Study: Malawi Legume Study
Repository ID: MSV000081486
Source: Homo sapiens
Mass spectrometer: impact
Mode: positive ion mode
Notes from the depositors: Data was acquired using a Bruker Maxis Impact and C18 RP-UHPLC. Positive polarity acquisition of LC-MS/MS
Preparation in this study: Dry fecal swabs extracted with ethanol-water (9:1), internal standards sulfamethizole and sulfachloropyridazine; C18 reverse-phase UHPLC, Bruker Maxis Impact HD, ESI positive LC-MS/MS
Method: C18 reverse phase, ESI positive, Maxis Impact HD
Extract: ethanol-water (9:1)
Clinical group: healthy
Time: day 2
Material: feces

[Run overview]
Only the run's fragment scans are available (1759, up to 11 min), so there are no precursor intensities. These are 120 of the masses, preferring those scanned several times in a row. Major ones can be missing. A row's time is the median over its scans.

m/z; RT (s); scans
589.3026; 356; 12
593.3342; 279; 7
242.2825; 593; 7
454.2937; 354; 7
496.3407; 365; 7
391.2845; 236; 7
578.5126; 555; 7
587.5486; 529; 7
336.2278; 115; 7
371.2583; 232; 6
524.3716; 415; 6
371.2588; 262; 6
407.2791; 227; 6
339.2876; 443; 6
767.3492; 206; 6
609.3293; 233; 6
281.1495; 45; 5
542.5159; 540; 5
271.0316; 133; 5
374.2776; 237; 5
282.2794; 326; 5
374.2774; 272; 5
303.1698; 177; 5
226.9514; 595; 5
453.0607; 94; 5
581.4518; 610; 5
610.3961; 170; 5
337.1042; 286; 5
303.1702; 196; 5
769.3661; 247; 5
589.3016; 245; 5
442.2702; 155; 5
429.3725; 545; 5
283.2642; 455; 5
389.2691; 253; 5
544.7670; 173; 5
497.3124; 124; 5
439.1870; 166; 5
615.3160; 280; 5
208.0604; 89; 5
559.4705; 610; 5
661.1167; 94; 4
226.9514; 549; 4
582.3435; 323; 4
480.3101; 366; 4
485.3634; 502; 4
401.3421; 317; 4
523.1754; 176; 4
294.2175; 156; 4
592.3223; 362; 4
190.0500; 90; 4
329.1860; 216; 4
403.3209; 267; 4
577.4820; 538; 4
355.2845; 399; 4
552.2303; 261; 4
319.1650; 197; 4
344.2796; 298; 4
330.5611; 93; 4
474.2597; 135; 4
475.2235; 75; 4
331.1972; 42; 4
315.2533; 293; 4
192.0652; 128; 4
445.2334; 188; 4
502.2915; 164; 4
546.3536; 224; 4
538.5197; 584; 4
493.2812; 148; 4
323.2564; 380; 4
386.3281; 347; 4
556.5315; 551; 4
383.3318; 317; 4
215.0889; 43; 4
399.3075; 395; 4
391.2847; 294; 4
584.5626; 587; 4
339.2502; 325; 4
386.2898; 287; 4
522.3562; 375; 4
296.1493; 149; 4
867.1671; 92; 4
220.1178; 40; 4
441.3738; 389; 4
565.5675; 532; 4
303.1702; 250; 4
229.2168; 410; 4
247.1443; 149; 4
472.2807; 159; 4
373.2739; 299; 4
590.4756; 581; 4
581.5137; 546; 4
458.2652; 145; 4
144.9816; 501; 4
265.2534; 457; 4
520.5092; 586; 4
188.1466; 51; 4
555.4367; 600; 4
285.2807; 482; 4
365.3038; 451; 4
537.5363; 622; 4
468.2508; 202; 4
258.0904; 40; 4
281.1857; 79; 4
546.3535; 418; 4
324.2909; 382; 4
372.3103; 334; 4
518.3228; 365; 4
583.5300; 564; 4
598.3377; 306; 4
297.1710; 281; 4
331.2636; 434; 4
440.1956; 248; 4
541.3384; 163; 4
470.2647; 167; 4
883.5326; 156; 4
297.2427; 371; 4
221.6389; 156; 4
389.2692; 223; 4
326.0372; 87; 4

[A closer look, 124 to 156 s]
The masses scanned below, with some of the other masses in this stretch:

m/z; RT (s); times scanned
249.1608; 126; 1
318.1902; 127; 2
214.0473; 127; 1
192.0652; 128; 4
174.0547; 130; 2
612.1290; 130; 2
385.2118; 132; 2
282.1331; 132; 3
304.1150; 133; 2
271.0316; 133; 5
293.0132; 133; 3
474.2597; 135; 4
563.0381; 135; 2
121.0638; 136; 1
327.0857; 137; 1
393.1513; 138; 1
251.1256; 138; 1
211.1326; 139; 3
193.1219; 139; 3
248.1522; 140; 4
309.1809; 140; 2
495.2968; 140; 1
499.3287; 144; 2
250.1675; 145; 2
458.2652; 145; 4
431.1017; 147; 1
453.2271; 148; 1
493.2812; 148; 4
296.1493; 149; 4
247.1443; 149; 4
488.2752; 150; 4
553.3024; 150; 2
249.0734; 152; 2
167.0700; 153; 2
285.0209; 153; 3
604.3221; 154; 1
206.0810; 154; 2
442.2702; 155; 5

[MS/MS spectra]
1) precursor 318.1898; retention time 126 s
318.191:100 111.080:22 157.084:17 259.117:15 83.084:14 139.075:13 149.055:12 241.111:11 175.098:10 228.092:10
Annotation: Best ion formula, uncertain: C15H28NO6+. This scan alone may not settle the call.

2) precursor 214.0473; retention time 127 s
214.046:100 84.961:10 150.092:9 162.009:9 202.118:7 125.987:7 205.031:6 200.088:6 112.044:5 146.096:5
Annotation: Best ion formula, uncertain: C10H9NNaO3+. Another ion of the same compound would help confirm this.

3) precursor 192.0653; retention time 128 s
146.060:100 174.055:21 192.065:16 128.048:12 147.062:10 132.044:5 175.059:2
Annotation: The ion is C10H10NO3+. (p = 1.00). Class: Indoles and derivatives.
Peaks:
128.048 C9H6N+ (CH2O2 + H2O lost)
132.044 C8H6NO+ (C2H4O2 lost)
146.060 C9H8NO+ (CH2O2 lost)
174.055 C10H8NO2+ (H2O lost)
192.065 precursor

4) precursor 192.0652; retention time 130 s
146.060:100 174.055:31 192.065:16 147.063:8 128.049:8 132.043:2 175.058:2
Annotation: The ion is C10H10NO3+. (p = 1.00). Class: Indoles and derivatives.
Peaks:
128.049 C9H6N+ (CH2O2 + H2O lost)
146.060 C9H8NO+ (CH2O2 lost)
174.055 C10H8NO2+ (H2O lost)
192.065 precursor

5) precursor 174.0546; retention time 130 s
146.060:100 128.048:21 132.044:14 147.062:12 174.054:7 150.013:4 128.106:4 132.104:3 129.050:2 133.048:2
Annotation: The ion is C10H8NO2+. This scan alone may not settle the call. (p = 0.97).
Peaks:
132.044 C8H6NO+ (C2H2O lost)
146.060 C9H8NO+ (CO lost)
174.054 precursor
Chance of each structure:
(2-oxo-2,3-dihydro-1H-indol-3-yl)acetic acid, O=C(O)CC1C(O)=Nc2ccccc21 as [M+H-H2O]+, p=8%
N-Phenylmaleimide, O=C1C=CC(=O)N1c1ccccc1 as [M+H]+, p=3%
something else, p=89%

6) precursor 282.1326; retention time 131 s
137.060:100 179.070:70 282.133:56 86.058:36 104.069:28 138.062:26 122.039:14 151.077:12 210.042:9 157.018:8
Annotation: Best ion formula, uncertain: C14H20NO5+. (p = 0.64).
Peaks:
104.069 C4H10NO2+
137.060 C8H9O2+
179.070 C10H11O3+
282.133 precursor
Chance of each structure for C14H19NO5 [M+H]+:
COc1cc(CCC(=O)NCCCC(=O)O)ccc1O, p=39%
something else, p=61%

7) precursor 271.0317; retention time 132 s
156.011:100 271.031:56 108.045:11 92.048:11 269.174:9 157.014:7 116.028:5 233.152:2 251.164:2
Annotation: sulfamethizole, Cc1nnc(NS(=O)(=O)c2ccc(N)cc2)s1; C9H10N4O2S2, [M+H]+. No standard was run. (p = 0.93). Class: Benzene and substituted derivatives.
Peaks:
108.045 C6H6NO+
116.028 C3H6N3S+
156.011 C6H6NO2S+
271.031 precursor
Chance of each structure for C9H10N4O2S2 [M+H]+:
sulfamethizole, Cc1nnc(NS(=O)(=O)c2ccc(N)cc2)s1, p=93%
something else, p=7%

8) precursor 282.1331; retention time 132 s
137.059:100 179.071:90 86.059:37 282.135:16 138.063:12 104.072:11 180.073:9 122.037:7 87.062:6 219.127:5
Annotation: Likely formula C14H19NO5 ([M+H]+, ion C14H20NO5+). (p = 0.95).
Peaks:
86.059 C4H8NO+
104.072 C4H10NO2+
137.059 C8H9O2+
179.071 C10H11O3+
282.135 precursor
Chance of each structure for C14H19NO5 [M+H]+:
COc1cc(CCC(=O)NCCCC(=O)O)ccc1O, p=48%
something else, p=52%

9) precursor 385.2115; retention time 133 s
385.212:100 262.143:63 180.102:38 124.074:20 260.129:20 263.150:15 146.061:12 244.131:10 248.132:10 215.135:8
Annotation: Best ion formula, uncertain: C22H29N2O4+. (p = 0.55).
Peaks:
146.061 C9H8NO+
180.102 C10H14NO2+
244.131 C15H18NO2+
248.132 C17H16N2+•
260.129 C15H18NO3+
262.143 C15H20NO3+
263.150 C15H21NO3+•
385.212 precursor

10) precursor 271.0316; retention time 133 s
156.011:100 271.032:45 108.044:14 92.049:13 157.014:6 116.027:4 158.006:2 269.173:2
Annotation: Level 2: sulfamethizole | C9H10N4O2S2 | [M+H]+ | c1cc(N)ccc1S(=O)(=O)Nc1nnc(C)s1 Regioisomers cannot be ruled out by MS2. Class: Benzenoids > Benzene and substituted derivatives.
Peaks:
92.049 C6H6N+
108.044 C6H6NO+
116.027 C3H6N3S+
156.011 C6H6NO2S+
271.032 precursor

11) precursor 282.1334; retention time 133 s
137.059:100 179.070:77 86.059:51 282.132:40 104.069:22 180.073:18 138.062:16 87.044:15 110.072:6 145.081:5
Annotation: Likely formula C14H19NO5 ([M+H]+, ion C14H20NO5+). (p = 0.95).
Peaks:
86.059 C4H8NO+
87.044 C4H7O2+
137.059 C8H9O2+
179.070 C10H11O3+
282.132 precursor
Chance of each structure for C14H19NO5 [M+H]+:
COc1cc(CCC(=O)NCCCC(=O)O)ccc1O, p=48%
something else, p=52%

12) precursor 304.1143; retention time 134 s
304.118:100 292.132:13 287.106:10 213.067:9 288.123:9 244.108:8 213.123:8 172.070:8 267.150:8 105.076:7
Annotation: Appears at about the same time as scan 8, and together they fit one molecule, C14H19NO5, as [M+H]+ there and [M+Na]+ here. So this ion is probably C14H19NNaO5+.

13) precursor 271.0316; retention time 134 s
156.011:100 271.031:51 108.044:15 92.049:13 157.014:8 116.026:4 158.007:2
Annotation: Neutral formula C9H10N4O2S2 ([M+H]+); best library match sulfamethizole, SMILES Cc1nnc(NS(=O)(=O)c2ccc(N)cc2)s1. (Benzenoids > Benzene and substituted derivatives).
Peaks:
92.049 C6H6N+
108.044 C6H6NO+
156.011 C6H6NO2S+
271.031 precursor

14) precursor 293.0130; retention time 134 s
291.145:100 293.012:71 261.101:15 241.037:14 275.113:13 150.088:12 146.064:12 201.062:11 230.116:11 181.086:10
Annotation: Comes out with scan 7, and together they fit one molecule, C9H10N4O2S2, as [M+H]+ there and [M+Na]+ here. That would make the ion C9H10N4NaO2S2+.

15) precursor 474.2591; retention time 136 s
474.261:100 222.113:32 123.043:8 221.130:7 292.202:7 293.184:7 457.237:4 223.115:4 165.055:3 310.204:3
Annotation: Likely formula C25H35N3O6 ([M+H]+, ion C25H36N3O6+). (p = 0.92). Class: Phenols.
Peaks:
123.043 C5H5N3O+•
165.055 C9H9O3+
222.113 C12H16NO3+
292.202 C16H26N3O2+
474.261 precursor
Chance of each structure for C25H35N3O6 [M+H]+:
Di-dihydrocaffeoyl spermidine, O=C(CCc1ccc(O)c(O)c1)NCCCCNCCCNC(=O)CCc1ccc(O)c(O)c1, p=25%
NCCCCN(CCCNC(=O)CCc1ccc(O)c(O)c1)C(=O)CCc1ccc(O)c(O)c1, p=20%
NCCCN(CCCCNC(=O)CCc1ccc(O)c(O)c1)C(=O)CCc1ccc(O)c(O)c1, p=17%
something else, p=38%

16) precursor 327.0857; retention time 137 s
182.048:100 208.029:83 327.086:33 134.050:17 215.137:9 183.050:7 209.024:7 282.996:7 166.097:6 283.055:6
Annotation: Likely formula C11H14N6O4S ([M+H]+, ion C11H15N6O4S+). (p = 0.72).
Peaks:
166.097 C8H12N3O+
208.029 C7H6N5OS+
209.024 C6H5N6OS+
327.086 precursor
Chance of each structure for C11H14N6O4S [M+H]+:
CSc1nc(NC(=O)NC(C(=O)O)C(C)O)c2[nH]cnc2n1, p=50%
something else, p=50%

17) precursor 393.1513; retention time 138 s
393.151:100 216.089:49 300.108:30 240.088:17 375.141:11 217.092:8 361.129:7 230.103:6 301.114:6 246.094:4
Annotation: Tentatively COC(=O)NC(C(=O)OC)C(O)Cc1c(C)nc2n(C)c3nc[nH]c3c(=O)n12 (C16H20N6O6, [M+H]+). (p = 0.64). Class: Carboxylic acids and derivatives.
Peaks:
216.089 C10H10N5O+
300.108 C14H14N5O3+ (C2H7NO3 lost)
375.141 C16H19N6O5+ (H2O lost)
393.151 precursor
Chance of each structure for C16H20N6O6 [M+H]+:
COC(=O)NC(C(=O)OC)C(O)Cc1c(C)nc2n(C)c3nc[nH]c3c(=O)n12, p=64%
COC(=O)NC(CC(O)c1c(C)nc2n(C)c3nc[nH]c3c(=O)n12)C(=O)OC (in silico), p=3%
something else, p=33%

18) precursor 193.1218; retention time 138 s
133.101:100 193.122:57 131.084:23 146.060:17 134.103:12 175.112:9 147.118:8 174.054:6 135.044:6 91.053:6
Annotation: The ion is C12H17O2+. This scan alone may not settle the call. (p = 0.98).
Peaks:
91.053 C7H7+
133.101 C10H13+ (C2H4O2 lost)
135.044 C8H7O2+ (C4H10 lost)
175.112 C12H15O+ (H2O lost)
193.122 precursor
Chance of each structure for C12H16O2 [M+H]+:
8-tricyclo[5.2.1.02,6]dec-4-enyl acetate, CC(=O)OC1CC2CC1C1C=CCC21, p=11%
3a,4,5,5a,6,7,8,9b-octahydro-3H-benzo[g][1]benzofuran-2-one, O=C1CC2CCC3CCCC=C3C2O1, p=5%
something else, p=84%

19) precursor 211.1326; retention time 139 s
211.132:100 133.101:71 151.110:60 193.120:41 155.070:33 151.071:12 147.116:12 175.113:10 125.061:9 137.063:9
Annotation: The ion is C12H19O3+. This scan alone may not settle the call.

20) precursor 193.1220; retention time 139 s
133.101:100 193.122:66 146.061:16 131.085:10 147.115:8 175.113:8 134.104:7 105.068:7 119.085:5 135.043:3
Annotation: The ion is C12H17O2+. (p = 1.00).
Peaks:
119.085 C9H11+ (C3H6O2 lost)
131.085 C10H11+ (C2H6O2 lost)
133.101 C10H13+ (C2H4O2 lost)
175.113 C12H15O+ (H2O lost)
193.122 precursor
Chance of each structure for C12H16O2 [M+H]+:
CC(=O)OC1CC2CC1C1CC=CC21, p=21%
C=C(C)C1C=CC2(C)OC(=O)CC2C1, p=6%
something else, p=73%

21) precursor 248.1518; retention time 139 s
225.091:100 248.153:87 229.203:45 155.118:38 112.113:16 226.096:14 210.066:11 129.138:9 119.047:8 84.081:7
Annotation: Fragments with one fitting formula: 129.138 C7H17N2+, 112.113 C7H14N+, 84.081 C5H10N+. No confident formula. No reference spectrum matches.

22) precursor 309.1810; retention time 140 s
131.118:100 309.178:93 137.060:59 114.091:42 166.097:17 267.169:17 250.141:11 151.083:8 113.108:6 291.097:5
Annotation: Likely formula C16H24N2O4 ([M+H]+, ion C16H25N2O4+). (p = 0.99). Class: Phenols.
Peaks:
113.108 C6H13N2+
114.091 C6H12NO+
131.118 C6H15N2O+
137.060 C8H9O2+
267.169 C14H23N2O3+ (C2H2O lost)
309.178 precursor
Chance of each structure for C16H24N2O4 [M+H]+:
COc1cc(CCC(=O)NCCCCNC(C)=O)ccc1O (in silico), p=24%
something else, p=76%

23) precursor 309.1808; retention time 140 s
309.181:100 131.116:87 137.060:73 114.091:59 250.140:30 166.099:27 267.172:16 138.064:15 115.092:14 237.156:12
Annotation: Likely formula C16H24N2O4 ([M+H]+, ion C16H25N2O4+). (p = 0.89). Class: Phenols.
Peaks:
114.091 C6H12NO+
137.060 C8H9O2+
166.099 C10H14O2+•
267.172 C14H23N2O3+ (C2H2O lost)
309.181 precursor
Chance of each structure for C16H24N2O4 [M+H]+:
COc1cc(CCC(=O)NCCCCNC(C)=O)ccc1O (in silico), p=13%
something else, p=87%

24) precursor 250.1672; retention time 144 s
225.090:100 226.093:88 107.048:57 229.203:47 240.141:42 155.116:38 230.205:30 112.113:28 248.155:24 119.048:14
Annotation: No confident formula. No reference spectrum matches.

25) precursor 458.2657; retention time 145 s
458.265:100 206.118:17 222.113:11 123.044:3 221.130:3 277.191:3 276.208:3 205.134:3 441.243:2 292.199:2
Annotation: Likely formula C25H35N3O5 ([M+H]+, ion C25H36N3O5+). (p = 0.95). Class: Phenols.
Peaks:
123.044 C7H7O2+
205.134 C12H17N2O+
206.118 C12H16NO2+
222.113 C12H16NO3+
276.208 C16H26N3O+
277.191 C16H25N2O2+
458.265 precursor

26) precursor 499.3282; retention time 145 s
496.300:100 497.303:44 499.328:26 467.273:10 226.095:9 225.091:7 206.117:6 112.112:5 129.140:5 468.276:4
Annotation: Best ion formula, uncertain: C28H43N4O4+. This scan alone may not settle the call.

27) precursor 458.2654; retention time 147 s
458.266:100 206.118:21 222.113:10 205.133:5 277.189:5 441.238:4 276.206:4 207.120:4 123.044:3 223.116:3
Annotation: Likely formula C25H35N3O5 ([M+H]+, ion C25H36N3O5+). (p = 0.95). Class: Phenols.
Peaks:
123.044 C7H7O2+
205.133 C12H17N2O+
206.118 C12H16NO2+
222.113 C12H16NO3+
276.206 C16H26N3O+
277.189 C16H25N2O2+
441.238 C25H33N2O5+ (NH3 lost)
458.266 precursor

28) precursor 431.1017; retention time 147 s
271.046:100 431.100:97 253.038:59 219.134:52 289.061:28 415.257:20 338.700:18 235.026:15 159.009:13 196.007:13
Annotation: Ranked ion formulas (unconfirmed): C19H19N4O6S+ 0.15. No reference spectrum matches.

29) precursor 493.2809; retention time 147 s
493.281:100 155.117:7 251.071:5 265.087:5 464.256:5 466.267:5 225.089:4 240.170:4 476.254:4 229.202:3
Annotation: Tentatively O=C1C2c3cc(ccc3OC2c2ccc(O)cc2)C2CC(O)=NCCCN1CCCCNCCCN2 or a related isomer (C28H36N4O4, [M+H]+). This scan alone may not settle the call. (p = 0.51).
Peaks:
155.117 C8H15N2O+
225.089 C13H11N3O+•
229.202 C11H25N4O+
240.170 C12H22N3O2+
251.071 C16H11O3+
265.087 C17H13O3+
464.256 C27H34N3O4+ (CH3N lost)
466.267 C27H36N3O4+ (HCN lost)
476.254 C28H34N3O4+ (NH3 lost)
493.281 precursor
Chance of each structure for C28H36N4O4 [M+H]+:
O=C1C2c3cc(ccc3OC2c2ccc(O)cc2)C2CC(O)=NCCCN1CCCCNCCCN2, p=38%
O=C1CC2NCCCNCCCCN(CCCN1)C(=O)C1c3c(cccc32)OC1c1ccc(O)cc1, p=11%
O=C1CC2NCCCNCCCCN(CCCN1)C(=O)C=Cc1ccc(O)c(c1)Oc1ccc2cc1, p=5%
something else, p=46%

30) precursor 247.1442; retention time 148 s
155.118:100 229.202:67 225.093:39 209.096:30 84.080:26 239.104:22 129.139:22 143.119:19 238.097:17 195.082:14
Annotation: Best ion formula, uncertain: C14H19N2O2+. This scan alone may not settle the call. Some main peaks are unassigned, so the spectrum may be mixed.

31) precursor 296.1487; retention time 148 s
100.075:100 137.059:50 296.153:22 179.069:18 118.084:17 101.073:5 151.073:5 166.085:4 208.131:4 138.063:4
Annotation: Best ion formula, uncertain: C15H22NO5+. This scan alone may not settle the call. (p = 0.71).
Peaks:
100.075 C5H10NO+
137.059 C8H9O2+
179.069 C10H11O3+

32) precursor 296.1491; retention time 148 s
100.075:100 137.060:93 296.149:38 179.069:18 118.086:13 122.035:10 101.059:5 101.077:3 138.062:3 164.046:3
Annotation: Likely formula C15H21NO5 ([M+H]+, ion C15H22NO5+). (p = 0.96). Class: Phenols.
Peaks:
100.075 C5H10NO+
101.059 C5H9O2+
118.086 C5H12NO2+
122.035 C7H6O2+•
137.060 C8H9O2+
179.069 C10H11O3+
296.149 precursor
Chance of each structure for C15H21NO5 [M+H]+:
COc1cc(CCC(=O)NCCCCC(=O)O)ccc1O (in silico), p=20%
something else, p=80%

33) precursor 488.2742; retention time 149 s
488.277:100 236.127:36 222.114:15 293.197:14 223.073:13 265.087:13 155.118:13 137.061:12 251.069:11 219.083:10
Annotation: Best ion formula, uncertain: C26H38N3O6+. (p = 0.58).
Peaks:
155.118 C8H15N2O+
222.114 C15H14N2+•
223.073 C13H9N3O+•
236.127 C13H18NO3+
251.069 C16H11O3+
265.087 C17H13O3+
293.197 C14H29O6+
488.277 precursor

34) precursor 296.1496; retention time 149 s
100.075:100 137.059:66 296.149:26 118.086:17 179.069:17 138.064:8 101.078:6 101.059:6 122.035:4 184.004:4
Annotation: Likely formula C15H21NO5 ([M+H]+, ion C15H22NO5+). (p = 0.96). Class: Phenols.
Peaks:
100.075 C5H10NO+
101.059 C5H9O2+
118.086 C5H12NO2+
137.059 C8H9O2+
179.069 C10H11O3+
296.149 precursor
Chance of each structure for C15H21NO5 [M+H]+:
COc1cc(CCC(=O)NCCCCC(=O)O)ccc1O (in silico), p=20%
something else, p=80%

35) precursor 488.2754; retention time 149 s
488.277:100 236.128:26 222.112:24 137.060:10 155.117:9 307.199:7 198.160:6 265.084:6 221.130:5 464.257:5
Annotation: The ion is C26H38N3O6+. (p = 0.92). Class: Phenols.
Peaks:
137.060 C8H9O2+
155.117 C8H15N2O+
198.160 C10H20N3O+
221.130 C12H17N2O2+
222.112 C12H16NO3+
236.128 C13H18NO3+
488.277 precursor

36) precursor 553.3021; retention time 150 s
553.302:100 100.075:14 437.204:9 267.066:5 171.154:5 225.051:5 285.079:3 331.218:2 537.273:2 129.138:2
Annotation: Fragments with one fitting formula: 129.138 C7H17N2+. No confident formula. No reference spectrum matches.

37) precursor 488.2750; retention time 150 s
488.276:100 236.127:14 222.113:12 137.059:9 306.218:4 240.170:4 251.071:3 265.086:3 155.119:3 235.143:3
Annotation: The ion is C26H38N3O6+. (p = 0.92). Class: Phenols.
Peaks:
137.059 C8H9O2+
155.119 C8H15N2O+
222.113 C12H16NO3+
235.143 C13H19N2O2+
236.127 C13H18NO3+
240.170 C12H22N3O2+
251.071 C16H11O3+
265.086 C17H13O3+
306.218 C17H28N3O2+
488.276 precursor

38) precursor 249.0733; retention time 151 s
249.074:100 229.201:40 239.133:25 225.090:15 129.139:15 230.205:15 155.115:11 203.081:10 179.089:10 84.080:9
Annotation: Fragments with one fitting formula: 84.080 C5H10N+. No confident formula. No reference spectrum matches.

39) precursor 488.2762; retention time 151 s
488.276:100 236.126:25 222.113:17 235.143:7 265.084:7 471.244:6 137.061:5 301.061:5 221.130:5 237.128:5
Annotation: The ion is C26H38N3O6+. (p = 1.00). Class: Phenols.
Peaks:
222.113 C12H16NO3+
235.143 C13H19N2O2+
265.084 C15H11N3O2+•
488.276 precursor

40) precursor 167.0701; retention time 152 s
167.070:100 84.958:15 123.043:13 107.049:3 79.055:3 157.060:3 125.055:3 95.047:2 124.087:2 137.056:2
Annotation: Likely formula C9H10O3 ([M+H]+, ion C9H11O3+).

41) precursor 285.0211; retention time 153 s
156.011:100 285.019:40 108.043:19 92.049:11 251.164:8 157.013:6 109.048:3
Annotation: Sulfachloropyridazine, C10H9ClN4O2S, [M+H]+, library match (level 2). SMILES Nc1ccc(S(=O)(=O)Nc2ccc(Cl)nn2)cc1 The spectrum does not separate it from Sulfaclozine (Nc1ccc(S(=O)(=O)Nc2cncc(Cl)n2)cc1). Class: Benzene and substituted derivatives.
Peaks:
92.049 C6H6N+
108.043 C4H4N4+•
156.011 C6H6NO2S+
285.019 precursor

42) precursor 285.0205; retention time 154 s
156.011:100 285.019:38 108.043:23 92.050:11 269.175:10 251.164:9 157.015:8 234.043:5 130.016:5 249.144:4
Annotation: Tentatively Sulfachloropyridazine, Nc1ccc(S(=O)(=O)Nc2ccc(Cl)nn2)cc1 (C10H9ClN4O2S, [M+H]+). (p = 0.54). Class: Benzene and substituted derivatives. This scan alone may not settle the call.
Peaks:
92.050 C6H6N+
108.043 C6H6NO+
130.016 C4H5ClN3+
156.011 C6H6NO2S+
285.019 precursor
Chance of each structure for C10H9ClN4O2S [M+H]+:
Sulfachloropyridazine, Nc1ccc(S(=O)(=O)Nc2ccc(Cl)nn2)cc1, p=54%
Sulfaclozine, Nc1ccc(S(=O)(=O)Nc2cncc(Cl)n2)cc1, p=23%
something else, p=23%

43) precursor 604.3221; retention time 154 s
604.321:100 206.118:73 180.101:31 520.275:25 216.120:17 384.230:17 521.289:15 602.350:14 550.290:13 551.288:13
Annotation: Precursor loses 3 H2O to 550.290. No confident formula. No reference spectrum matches.

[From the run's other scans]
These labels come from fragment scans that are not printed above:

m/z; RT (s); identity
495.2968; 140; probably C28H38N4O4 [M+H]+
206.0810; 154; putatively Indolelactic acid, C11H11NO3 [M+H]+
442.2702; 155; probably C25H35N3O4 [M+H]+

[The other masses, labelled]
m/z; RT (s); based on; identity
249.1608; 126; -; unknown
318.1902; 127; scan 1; tentatively C15H28NO6+
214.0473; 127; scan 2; tentatively C10H9NNaO3+
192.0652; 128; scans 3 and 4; C10H10NO3+
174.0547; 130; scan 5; probably C10H8NO2+
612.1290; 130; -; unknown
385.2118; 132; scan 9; tentatively C22H29N2O4+
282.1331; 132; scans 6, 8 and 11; probably C14H19NO5 [M+H]+
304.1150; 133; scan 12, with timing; probably [M+Na]+ of the molecule that gives 282.1331 (C14H19NO5)
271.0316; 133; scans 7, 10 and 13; sulfamethizole, C9H10N4O2S2 [M+H]+, often an added standard
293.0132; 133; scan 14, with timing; probably [M+Na]+ of the molecule that gives 271.0316 (sulfamethizole), often an added standard
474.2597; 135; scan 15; probably C25H35N3O6 [M+H]+
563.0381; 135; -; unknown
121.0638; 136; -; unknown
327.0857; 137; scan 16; probably C11H14N6O4S [M+H]+
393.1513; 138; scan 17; tentatively COC(=O)NC(C(=O)OC)C(O)Cc1c(C)nc2n(C)c3nc[nH]c3c(=O)n12, C16H20N6O6 [M+H]+
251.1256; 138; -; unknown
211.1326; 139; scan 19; probably C12H19O3+
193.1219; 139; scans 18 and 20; probably C12H17O2+
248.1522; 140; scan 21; unknown
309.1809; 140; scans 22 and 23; probably C16H24N2O4 [M+H]+
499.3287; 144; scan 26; tentatively C28H43N4O4+
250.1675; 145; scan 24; unknown
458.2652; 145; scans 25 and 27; probably C25H35N3O5 [M+H]+
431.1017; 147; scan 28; unknown
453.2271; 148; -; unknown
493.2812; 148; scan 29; tentatively O=C1C2c3cc(ccc3OC2c2ccc(O)cc2)C2CC(O)=NCCCN1CCCCNCCCN2 or an isomer, C28H36N4O4 [M+H]+
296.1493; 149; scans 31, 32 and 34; probably C15H21NO5 [M+H]+
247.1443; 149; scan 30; tentatively C14H19N2O2+ (the spectrum may be mixed)
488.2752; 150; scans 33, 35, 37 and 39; tentatively C26H38N3O6+
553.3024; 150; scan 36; unknown
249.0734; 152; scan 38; unknown
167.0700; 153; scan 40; probably C9H10O3 [M+H]+
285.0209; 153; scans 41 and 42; putatively Sulfachloropyridazine or an isomer, C10H9ClN4O2S [M+H]+, often an added standard
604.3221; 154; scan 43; unknown

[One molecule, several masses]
- At 132 s, 2 masses probably come from one molecule, C14H19NO5: 282.1331 [M+H]+ and 304.1150 [M+Na]+.
- At 133 s, 2 masses probably come from one molecule, sulfamethizole (C9H10N4O2S2), often an added standard: 271.0316 [M+H]+ and 293.0132 [M+Na]+.